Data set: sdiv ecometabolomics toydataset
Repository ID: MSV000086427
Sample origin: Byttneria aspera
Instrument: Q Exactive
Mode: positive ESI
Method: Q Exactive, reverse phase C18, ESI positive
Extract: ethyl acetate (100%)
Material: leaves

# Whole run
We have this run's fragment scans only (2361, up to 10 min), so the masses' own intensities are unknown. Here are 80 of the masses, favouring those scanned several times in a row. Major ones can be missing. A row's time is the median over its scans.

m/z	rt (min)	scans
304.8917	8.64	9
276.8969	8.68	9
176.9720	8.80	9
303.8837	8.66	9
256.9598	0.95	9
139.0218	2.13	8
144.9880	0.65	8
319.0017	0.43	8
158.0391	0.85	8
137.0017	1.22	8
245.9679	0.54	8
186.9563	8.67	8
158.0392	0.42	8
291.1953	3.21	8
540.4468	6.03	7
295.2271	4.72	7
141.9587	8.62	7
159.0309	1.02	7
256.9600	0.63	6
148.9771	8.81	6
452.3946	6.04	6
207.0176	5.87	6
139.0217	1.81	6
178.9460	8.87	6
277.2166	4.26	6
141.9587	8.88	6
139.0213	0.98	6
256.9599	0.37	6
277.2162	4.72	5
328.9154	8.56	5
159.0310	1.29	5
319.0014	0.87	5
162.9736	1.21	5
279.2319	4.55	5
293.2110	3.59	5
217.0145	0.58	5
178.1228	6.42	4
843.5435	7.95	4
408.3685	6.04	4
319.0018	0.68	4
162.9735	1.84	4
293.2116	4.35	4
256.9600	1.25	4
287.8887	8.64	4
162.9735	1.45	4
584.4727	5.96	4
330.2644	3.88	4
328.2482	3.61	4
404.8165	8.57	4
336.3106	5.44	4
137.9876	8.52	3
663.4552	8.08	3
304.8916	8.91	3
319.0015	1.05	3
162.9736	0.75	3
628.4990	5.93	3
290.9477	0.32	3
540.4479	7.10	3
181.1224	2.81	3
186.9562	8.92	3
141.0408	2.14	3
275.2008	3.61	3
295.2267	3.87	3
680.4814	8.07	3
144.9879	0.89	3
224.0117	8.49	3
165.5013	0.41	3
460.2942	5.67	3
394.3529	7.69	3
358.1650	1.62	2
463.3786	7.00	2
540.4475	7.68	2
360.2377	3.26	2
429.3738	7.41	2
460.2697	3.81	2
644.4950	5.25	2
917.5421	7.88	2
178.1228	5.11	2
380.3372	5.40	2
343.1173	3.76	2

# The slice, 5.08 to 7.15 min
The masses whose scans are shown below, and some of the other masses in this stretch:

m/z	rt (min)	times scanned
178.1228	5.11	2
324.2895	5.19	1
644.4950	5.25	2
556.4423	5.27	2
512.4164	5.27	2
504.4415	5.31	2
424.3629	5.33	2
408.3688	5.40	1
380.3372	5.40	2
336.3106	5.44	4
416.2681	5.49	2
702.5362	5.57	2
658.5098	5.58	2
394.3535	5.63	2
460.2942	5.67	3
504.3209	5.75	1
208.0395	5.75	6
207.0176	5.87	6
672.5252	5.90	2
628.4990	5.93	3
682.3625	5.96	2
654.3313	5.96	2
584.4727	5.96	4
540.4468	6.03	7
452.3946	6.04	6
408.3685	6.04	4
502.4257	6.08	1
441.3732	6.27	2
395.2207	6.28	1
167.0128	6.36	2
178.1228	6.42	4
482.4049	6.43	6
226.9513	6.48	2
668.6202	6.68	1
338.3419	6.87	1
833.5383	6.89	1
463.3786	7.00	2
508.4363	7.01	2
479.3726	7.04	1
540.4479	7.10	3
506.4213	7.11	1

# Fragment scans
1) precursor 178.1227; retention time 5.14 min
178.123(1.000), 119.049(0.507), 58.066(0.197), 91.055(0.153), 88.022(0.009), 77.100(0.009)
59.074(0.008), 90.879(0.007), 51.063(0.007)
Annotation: The ion is C11H16NO+. Class: Benzene and substituted derivatives.
Peak assignments:
- 178.123 = C11H16NO+ (precursor)
- 119.049 = C8H7O+ (loss of C3H9N)
- 91.055 = C7H7+ (loss of C4H9NO)
- 58.066 = C3H8N+ (loss of C8H8O)
Ranked candidates for C11H16NO [M]+:
- (3-formylphenyl)methyl-trimethylazanium, C[N+](C)(C)Cc1cccc(C=O)c1 (34%)
- (2-formylphenyl)methyl-trimethylazanium, C[N+](C)(C)Cc1ccccc1C=O (27%)
- trimethyl(phenacyl)azanium, C[N+](C)(C)CC(=O)c1ccccc1 (16%)
- (4-formylphenyl)methyl-trimethylazanium, C[N+](C)(C)Cc1ccc(C=O)cc1 (4%)
- something else (19%)

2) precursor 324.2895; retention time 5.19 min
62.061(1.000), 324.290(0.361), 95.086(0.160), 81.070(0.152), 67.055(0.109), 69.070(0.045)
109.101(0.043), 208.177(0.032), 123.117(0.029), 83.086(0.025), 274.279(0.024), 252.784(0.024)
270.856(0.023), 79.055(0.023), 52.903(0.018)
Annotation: [M+H]+ of NAE 18:2, C20H37NO2.
Peak assignments:
- 324.290 = C20H38NO2+ (precursor)
- 109.101 = C8H13+
- 95.086 = C7H11+
- 81.070 = C6H9+
- 69.070 = C5H9+
- 67.055 = C5H7+
- 62.061 = C2H8NO+

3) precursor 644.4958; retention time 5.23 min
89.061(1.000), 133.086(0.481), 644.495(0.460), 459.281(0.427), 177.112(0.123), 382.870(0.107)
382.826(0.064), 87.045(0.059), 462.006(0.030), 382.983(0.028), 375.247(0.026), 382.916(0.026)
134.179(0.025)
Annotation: C32H70NO11+; most likely C32H66O11 as [M+NH4]+. No structure assigned. Class: Organooxygen compounds.
Peak assignments:
- 644.495 = C32H70NO11+ (precursor)
- 459.281 = C20H43O11+ (loss of C12H27N)
- 177.112 = C8H17O4+
- 133.086 = C6H13O3+
- 89.061 = C4H9O2+
- 87.045 = C4H7O2+
Ranked candidates for C32H66O11 [M+NH4]+:
- CCCCCCCCCCCCOCCOCCOCCOCCOCCOCCOCCOCCOCCOCCO (37%)
- CC(C)CC(C)CC(CC(C)C)OCCOCCOCCOCCOCCOCCOCCOCCOCCOCCO (6%)
- CCCCCCCCCCC(C)OCCOCCOCCOCCOCCOCCOCCOCCOCCOCCO (in silico) (4%)
- something else (53%)

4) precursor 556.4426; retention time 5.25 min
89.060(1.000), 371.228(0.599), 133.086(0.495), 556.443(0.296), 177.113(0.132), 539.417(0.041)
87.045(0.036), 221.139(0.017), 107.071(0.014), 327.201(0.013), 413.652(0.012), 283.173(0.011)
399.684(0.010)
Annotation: C28H62NO9+; most likely C28H58O9 as [M+NH4]+. No structure assigned. Class: Organooxygen compounds.
Peak assignments:
- 556.443 = C28H62NO9+ (precursor)
- 539.417 = C28H59O9+ (loss of NH3)
- 371.228 = C16H35O9+ (loss of C12H27N)
- 177.113 = C8H17O4+
- 133.086 = C6H13O3+
- 89.060 = C4H9O2+
Ranked candidates for C28H58O9 [M+NH4]+:
- Octaethylene glycol monododecyl ether, CCCCCCCCCCCCOCCOCCOCCOCCOCCOCCOCCOCCO (54%)
- something else (46%)

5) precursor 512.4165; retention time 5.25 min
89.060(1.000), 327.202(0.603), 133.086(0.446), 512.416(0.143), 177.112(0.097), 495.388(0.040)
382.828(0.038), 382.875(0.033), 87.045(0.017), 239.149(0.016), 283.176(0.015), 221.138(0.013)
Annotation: C26H58NO8+; most likely C26H54O8 as [M+NH4]+. No structure assigned. Class: Organooxygen compounds.
Peak assignments:
- 512.416 = C26H58NO8+ (precursor)
- 327.202 = C14H31O8+ (loss of C12H27N)
- 177.112 = C8H17O4+
- 133.086 = C6H13O3+
- 89.060 = C4H9O2+

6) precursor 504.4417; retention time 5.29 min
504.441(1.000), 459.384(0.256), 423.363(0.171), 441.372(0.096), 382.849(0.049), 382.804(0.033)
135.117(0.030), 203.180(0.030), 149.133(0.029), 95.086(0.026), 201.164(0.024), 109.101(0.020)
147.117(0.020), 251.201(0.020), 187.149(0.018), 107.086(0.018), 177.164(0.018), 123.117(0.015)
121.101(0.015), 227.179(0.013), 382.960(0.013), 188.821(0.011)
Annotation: The ion is C32H58NO3+.
Peak assignments:
- 504.441 = C32H58NO3+ (precursor)
- 459.384 = C30H51O3+ (loss of C2H7N)
- 441.372 = C30H49O2+
- 423.363 = C30H47O+
- 251.201 = C16H27O2+
- 227.179 = C17H23+
- 203.180 = C15H23+
- 201.164 = C15H21+
- 187.149 = C14H19+
- 177.164 = C13H21+
- 149.133 = C11H17+
- 147.117 = C11H15+
- 135.117 = C10H15+
- 123.117 = C9H15+
- 121.101 = C9H13+
- 109.101 = C8H13+
- 107.086 = C8H11+
- 95.086 = C7H11+

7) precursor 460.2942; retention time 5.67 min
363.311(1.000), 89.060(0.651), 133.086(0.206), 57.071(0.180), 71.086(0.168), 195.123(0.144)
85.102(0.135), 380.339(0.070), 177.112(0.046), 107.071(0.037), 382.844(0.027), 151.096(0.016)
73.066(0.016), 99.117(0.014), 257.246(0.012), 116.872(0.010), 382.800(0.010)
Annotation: Likely CCCCCCCCCCCCOCCOCCOCCOCCOS(=O)(=O)O or a close isomer (C20H42O8S, [M+NH4]+). Class: Organic sulfuric acids and derivatives.
Peak assignments:
- 363.311 = C20H43O5+ (loss of H3NO3S)
- 195.123 = C8H19O5+
- 177.112 = C8H17O4+
- 133.086 = C6H13O3+
- 89.060 = C4H9O2+
- 85.102 = C6H13+
- 71.086 = C5H11+
- 57.071 = C4H9+

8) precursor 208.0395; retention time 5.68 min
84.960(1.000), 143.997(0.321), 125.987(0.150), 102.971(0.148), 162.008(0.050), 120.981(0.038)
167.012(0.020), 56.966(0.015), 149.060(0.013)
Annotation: Likely calcium adduct ion: CaC7H10N3O2+.

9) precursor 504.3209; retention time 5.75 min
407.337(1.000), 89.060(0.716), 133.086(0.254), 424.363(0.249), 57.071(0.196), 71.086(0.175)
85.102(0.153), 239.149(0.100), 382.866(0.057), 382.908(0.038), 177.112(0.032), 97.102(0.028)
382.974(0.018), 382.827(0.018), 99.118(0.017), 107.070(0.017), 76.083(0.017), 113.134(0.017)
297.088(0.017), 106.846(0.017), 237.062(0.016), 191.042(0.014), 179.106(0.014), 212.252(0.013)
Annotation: Likely C12-alkyl-5-ethoxy-sulfate, CCCCCCCCCCCCOCCOCCOCCOCCOCCOS(=O)(=O)O or a close isomer (C22H46O9S, [M+NH4]+). Class: Organic sulfuric acids and derivatives.
Peak assignments:
- 407.337 = C22H47O6+ (loss of H3NO3S)
- 239.149 = C10H23O6+
- 133.086 = C6H13O3+
- 89.060 = C4H9O2+
- 85.102 = C6H13+
- 71.086 = C5H11+
- 57.071 = C4H9+

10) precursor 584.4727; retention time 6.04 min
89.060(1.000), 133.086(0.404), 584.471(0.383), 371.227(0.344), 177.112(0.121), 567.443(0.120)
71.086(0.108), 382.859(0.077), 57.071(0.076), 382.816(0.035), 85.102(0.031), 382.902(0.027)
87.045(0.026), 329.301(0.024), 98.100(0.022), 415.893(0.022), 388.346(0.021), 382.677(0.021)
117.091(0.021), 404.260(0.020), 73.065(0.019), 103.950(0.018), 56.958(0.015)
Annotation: [M+NH4]+ of C30H62O9; a weak lead is CCCCCCCCCCCCCCOCCOCCOCCOCCOCCOCCOCCOCCO or something close to it. Class: Organooxygen compounds.
Peak assignments:
- 584.471 = C30H66NO9+ (precursor)
- 371.227 = C16H35O9+
- 177.112 = C8H17O4+
- 133.086 = C6H13O3+
- 89.060 = C4H9O2+
- 71.086 = C5H11+
- 57.071 = C4H9+

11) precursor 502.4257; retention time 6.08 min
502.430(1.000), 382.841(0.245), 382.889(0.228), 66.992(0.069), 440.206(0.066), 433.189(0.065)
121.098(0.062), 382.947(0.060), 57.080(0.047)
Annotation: Ion formula probably C32H56NO3+. This ion alone may not settle the call.

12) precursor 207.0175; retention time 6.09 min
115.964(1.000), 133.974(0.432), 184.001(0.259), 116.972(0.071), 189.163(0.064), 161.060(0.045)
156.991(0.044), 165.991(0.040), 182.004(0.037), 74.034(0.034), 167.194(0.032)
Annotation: Reads as inorganic or metal-containing ion. A better scan would help confirm this.

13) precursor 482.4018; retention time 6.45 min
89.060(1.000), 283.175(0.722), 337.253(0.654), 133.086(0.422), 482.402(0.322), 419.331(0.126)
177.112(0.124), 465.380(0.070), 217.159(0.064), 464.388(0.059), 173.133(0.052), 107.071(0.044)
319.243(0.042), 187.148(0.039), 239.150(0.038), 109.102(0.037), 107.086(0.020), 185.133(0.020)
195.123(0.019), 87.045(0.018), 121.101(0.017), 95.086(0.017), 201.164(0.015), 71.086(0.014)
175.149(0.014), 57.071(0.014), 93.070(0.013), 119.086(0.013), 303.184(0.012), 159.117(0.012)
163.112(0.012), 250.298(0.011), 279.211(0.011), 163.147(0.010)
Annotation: C25H56NO7+; most likely C25H52O7 as [M+NH4]+. No structure assigned.
Peak assignments:
- 482.402 = C25H56NO7+ (precursor)
- 465.380 = C25H53O7+ (loss of NH3)
- 283.175 = C12H27O7+ (loss of C13H29N)
- 217.159 = C15H21O+
- 173.133 = C13H17+
- 107.071 = C4H11O3+
Ranked candidates for C25H52O7 [M+NH4]+:
- CCCCCCCCCCCCCOCCOCCOCCOCCOCCOCCO (13%)
- CCCCCCCCCCCC(C)OCCOCCOCCOCCOCCOCCO (in silico) (7%)
- something else (80%)

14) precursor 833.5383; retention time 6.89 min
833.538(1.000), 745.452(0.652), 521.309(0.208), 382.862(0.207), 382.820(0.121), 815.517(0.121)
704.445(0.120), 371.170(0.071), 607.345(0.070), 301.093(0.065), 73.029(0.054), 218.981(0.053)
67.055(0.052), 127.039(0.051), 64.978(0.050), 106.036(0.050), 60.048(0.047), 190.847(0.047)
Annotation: Formula: undetermined. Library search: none.

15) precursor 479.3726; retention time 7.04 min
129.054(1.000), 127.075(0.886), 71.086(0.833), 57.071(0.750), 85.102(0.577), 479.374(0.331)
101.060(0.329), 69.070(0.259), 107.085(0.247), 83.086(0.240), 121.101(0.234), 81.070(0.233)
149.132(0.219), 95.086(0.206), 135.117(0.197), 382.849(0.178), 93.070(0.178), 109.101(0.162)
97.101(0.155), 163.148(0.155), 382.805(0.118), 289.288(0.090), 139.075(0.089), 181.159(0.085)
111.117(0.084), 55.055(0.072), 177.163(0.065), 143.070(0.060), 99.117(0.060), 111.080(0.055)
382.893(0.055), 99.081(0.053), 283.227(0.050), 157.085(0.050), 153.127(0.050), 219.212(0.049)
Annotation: Ranked ion formulas (unconfirmed): C29H51O5+, score 0.77. If right, neutral C29H50O5, [M+H]+. If C29H51O5+: peaks explained: 289.288 C21H37+, 283.227 C17H31O3+, 219.212 C16H27+, 181.159 C12H21O+, 177.163 C13H21+, 163.148 C12H19+, 157.085 C8H13O3+, 153.127 C10H17O+, 149.132 C11H17+, 143.070 C7H11O3+, 139.075 C8H11O2+, 135.117 C10H15+, 129.054 C6H9O3+, 127.075 C7H11O2+, 121.101 C9H13+, 111.117 C8H15+, 111.080 C7H11O+, 109.101 C8H13+, 107.085 C8H11+, 101.060 C5H9O2+, 99.117 C7H15+, 99.081 C6H11O+, 97.101 C7H13+, 95.086 C7H11+, 93.070 C7H9+, 85.102 C6H13+, 83.086 C6H11+, 81.070 C6H9+, 71.086 C5H11+, 69.070 C5H9+, 57.071 C4H9+, 55.055 C4H7+. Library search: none.

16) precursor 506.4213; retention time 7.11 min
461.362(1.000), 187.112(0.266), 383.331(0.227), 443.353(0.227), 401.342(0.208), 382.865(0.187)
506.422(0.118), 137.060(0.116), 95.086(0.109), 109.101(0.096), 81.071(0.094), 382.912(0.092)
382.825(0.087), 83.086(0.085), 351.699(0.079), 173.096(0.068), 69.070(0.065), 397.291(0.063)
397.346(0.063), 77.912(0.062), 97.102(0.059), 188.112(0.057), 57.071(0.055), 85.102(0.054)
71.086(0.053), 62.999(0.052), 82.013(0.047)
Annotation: Ion formula probably C31H56NO4+.
Peak assignments:
- 506.422 = C31H56NO4+ (precursor)
- 461.362 = C29H49O4+ (loss of C2H7N)
- 443.353 = C29H47O3+
- 401.342 = C27H45O2+ (loss of C4H11NO2)
- 397.346 = C28H45O+
- 187.112 = C13H15O+
- 173.096 = C12H13O+
- 137.060 = C8H9O2+
- 109.101 = C8H13+
- 97.102 = C7H13+
- 95.086 = C7H11+
- 85.102 = C6H13+
- 83.086 = C6H11+
- 81.071 = C6H9+
- 71.086 = C5H11+
- 69.070 = C5H9+
- 57.071 = C4H9+

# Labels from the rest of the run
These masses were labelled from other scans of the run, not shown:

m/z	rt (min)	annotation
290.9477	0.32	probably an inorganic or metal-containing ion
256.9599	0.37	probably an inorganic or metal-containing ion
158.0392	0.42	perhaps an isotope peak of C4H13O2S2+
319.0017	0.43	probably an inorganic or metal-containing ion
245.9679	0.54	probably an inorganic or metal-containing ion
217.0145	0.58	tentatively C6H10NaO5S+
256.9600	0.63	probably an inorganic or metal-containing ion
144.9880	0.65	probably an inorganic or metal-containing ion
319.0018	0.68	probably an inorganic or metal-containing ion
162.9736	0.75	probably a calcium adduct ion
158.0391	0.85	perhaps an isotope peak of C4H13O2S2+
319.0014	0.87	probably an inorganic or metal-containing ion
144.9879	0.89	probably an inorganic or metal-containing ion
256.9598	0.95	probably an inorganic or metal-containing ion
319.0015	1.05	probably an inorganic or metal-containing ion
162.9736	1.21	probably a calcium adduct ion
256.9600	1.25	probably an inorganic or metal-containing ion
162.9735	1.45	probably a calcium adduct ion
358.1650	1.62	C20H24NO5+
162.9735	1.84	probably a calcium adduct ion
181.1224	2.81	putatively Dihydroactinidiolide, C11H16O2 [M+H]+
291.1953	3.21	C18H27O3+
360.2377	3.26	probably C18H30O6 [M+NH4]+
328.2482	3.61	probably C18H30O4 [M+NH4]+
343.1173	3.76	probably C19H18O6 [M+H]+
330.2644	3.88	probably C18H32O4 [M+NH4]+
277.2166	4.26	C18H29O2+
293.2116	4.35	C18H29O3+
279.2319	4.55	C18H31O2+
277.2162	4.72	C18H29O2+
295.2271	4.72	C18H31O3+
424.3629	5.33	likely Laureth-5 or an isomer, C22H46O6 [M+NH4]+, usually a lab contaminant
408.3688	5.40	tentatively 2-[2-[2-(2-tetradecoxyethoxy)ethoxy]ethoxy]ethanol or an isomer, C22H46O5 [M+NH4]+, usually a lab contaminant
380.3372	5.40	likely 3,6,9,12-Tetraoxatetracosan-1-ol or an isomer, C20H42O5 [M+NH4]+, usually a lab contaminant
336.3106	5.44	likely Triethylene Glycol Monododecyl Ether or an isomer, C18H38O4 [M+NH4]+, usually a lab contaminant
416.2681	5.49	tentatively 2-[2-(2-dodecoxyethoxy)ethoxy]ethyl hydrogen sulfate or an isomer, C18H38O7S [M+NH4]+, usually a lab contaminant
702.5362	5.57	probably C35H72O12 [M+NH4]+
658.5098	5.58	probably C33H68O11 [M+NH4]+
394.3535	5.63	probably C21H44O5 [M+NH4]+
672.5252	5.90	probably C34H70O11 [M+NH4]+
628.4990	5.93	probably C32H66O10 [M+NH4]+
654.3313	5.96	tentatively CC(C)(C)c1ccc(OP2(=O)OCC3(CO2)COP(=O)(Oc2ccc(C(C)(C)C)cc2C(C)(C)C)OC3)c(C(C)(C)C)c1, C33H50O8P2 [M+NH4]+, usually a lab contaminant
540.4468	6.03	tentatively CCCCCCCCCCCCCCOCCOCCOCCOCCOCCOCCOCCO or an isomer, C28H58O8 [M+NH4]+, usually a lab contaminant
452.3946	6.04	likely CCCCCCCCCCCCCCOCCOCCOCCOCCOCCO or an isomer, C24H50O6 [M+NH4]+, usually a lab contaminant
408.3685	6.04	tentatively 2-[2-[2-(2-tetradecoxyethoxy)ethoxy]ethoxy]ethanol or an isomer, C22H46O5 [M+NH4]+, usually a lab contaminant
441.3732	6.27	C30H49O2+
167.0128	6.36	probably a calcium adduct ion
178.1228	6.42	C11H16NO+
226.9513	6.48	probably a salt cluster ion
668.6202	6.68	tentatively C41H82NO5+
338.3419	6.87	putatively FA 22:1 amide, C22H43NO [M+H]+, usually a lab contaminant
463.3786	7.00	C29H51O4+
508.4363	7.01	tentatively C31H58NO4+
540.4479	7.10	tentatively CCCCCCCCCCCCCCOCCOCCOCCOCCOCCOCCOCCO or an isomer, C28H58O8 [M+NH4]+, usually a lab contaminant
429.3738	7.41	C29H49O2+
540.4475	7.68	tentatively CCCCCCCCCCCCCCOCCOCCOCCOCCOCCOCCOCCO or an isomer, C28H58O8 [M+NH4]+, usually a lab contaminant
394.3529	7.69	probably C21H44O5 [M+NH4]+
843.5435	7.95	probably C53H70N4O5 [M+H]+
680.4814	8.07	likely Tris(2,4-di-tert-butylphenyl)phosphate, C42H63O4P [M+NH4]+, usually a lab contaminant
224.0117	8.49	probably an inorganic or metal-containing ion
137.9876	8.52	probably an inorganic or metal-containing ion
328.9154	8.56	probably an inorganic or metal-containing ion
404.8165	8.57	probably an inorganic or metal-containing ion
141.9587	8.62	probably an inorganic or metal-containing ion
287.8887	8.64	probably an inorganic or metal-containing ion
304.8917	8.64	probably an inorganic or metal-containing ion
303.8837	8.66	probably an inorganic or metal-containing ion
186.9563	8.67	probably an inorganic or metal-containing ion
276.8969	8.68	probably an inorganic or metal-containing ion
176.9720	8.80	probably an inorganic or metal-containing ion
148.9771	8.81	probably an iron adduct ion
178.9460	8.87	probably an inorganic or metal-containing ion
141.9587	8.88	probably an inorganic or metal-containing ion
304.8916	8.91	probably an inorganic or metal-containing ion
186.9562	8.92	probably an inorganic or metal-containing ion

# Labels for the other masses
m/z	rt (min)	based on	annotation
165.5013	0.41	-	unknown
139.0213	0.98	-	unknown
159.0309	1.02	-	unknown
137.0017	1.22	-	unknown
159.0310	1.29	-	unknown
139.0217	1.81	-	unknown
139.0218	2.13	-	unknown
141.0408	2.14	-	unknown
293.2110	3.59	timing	probably [M+H-H2O]+ of the molecule that gives 328.2482 (C18H30O4)
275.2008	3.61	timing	probably [M+H-2H2O]+ of the molecule that gives 328.2482 (C18H30O4)
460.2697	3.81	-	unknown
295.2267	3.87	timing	probably [M+H-H2O]+ of the molecule that gives 330.2644 (C18H32O4)
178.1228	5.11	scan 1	C11H16NO+
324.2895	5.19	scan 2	NAE 18:2, C20H37NO2 [M+H]+
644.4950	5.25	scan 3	probably C32H66O11 [M+NH4]+
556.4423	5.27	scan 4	probably C28H58O9 [M+NH4]+
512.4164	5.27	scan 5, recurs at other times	probably C26H54O8 [M+NH4]+ (perhaps background, or a peak's tail)
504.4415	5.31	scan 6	C32H58NO3+
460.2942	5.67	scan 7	likely CCCCCCCCCCCCOCCOCCOCCOCCOS(=O)(=O)O or an isomer, C20H42O8S [M+NH4]+, usually a lab contaminant
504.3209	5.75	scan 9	likely C12-alkyl-5-ethoxy-sulfate or an isomer, C22H46O9S [M+NH4]+, usually a lab contaminant
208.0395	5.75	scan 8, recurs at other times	probably a calcium adduct ion (perhaps background, or a peak's tail)
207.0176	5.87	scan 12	probably an inorganic or metal-containing ion
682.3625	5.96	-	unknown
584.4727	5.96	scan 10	tentatively CCCCCCCCCCCCCCOCCOCCOCCOCCOCCOCCOCCOCCO or an isomer, C30H62O9 [M+NH4]+, usually a lab contaminant
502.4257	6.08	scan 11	tentatively C32H56NO3+
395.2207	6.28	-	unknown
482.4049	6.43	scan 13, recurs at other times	probably C25H52O7 [M+NH4]+ (perhaps background, or a peak's tail)
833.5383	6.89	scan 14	unknown
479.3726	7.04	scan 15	unknown
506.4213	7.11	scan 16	tentatively C31H56NO4+
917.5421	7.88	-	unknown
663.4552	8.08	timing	probably [M+H]+ of the molecule that gives 680.4814 (likely Tris(2,4-di-tert-butylphenyl)phosphate), usually a lab contaminant

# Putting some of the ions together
- At 3.61 min, 3 masses probably come from one molecule, C18H30O4: 328.2482 [M+NH4]+, 293.2110 [M+H-H2O]+ and 275.2008 [M+H-2H2O]+.
- At 3.88 min, 2 masses probably come from one molecule, C18H32O4: 330.2644 [M+NH4]+ and 295.2267 [M+H-H2O]+.
- At 8.07 min, 2 masses probably come from one molecule, likely Tris(2,4-di-tert-butylphenyl)phosphate (C42H63O4P), usually a lab contaminant: 680.4814 [M+NH4]+ and 663.4552 [M+H]+.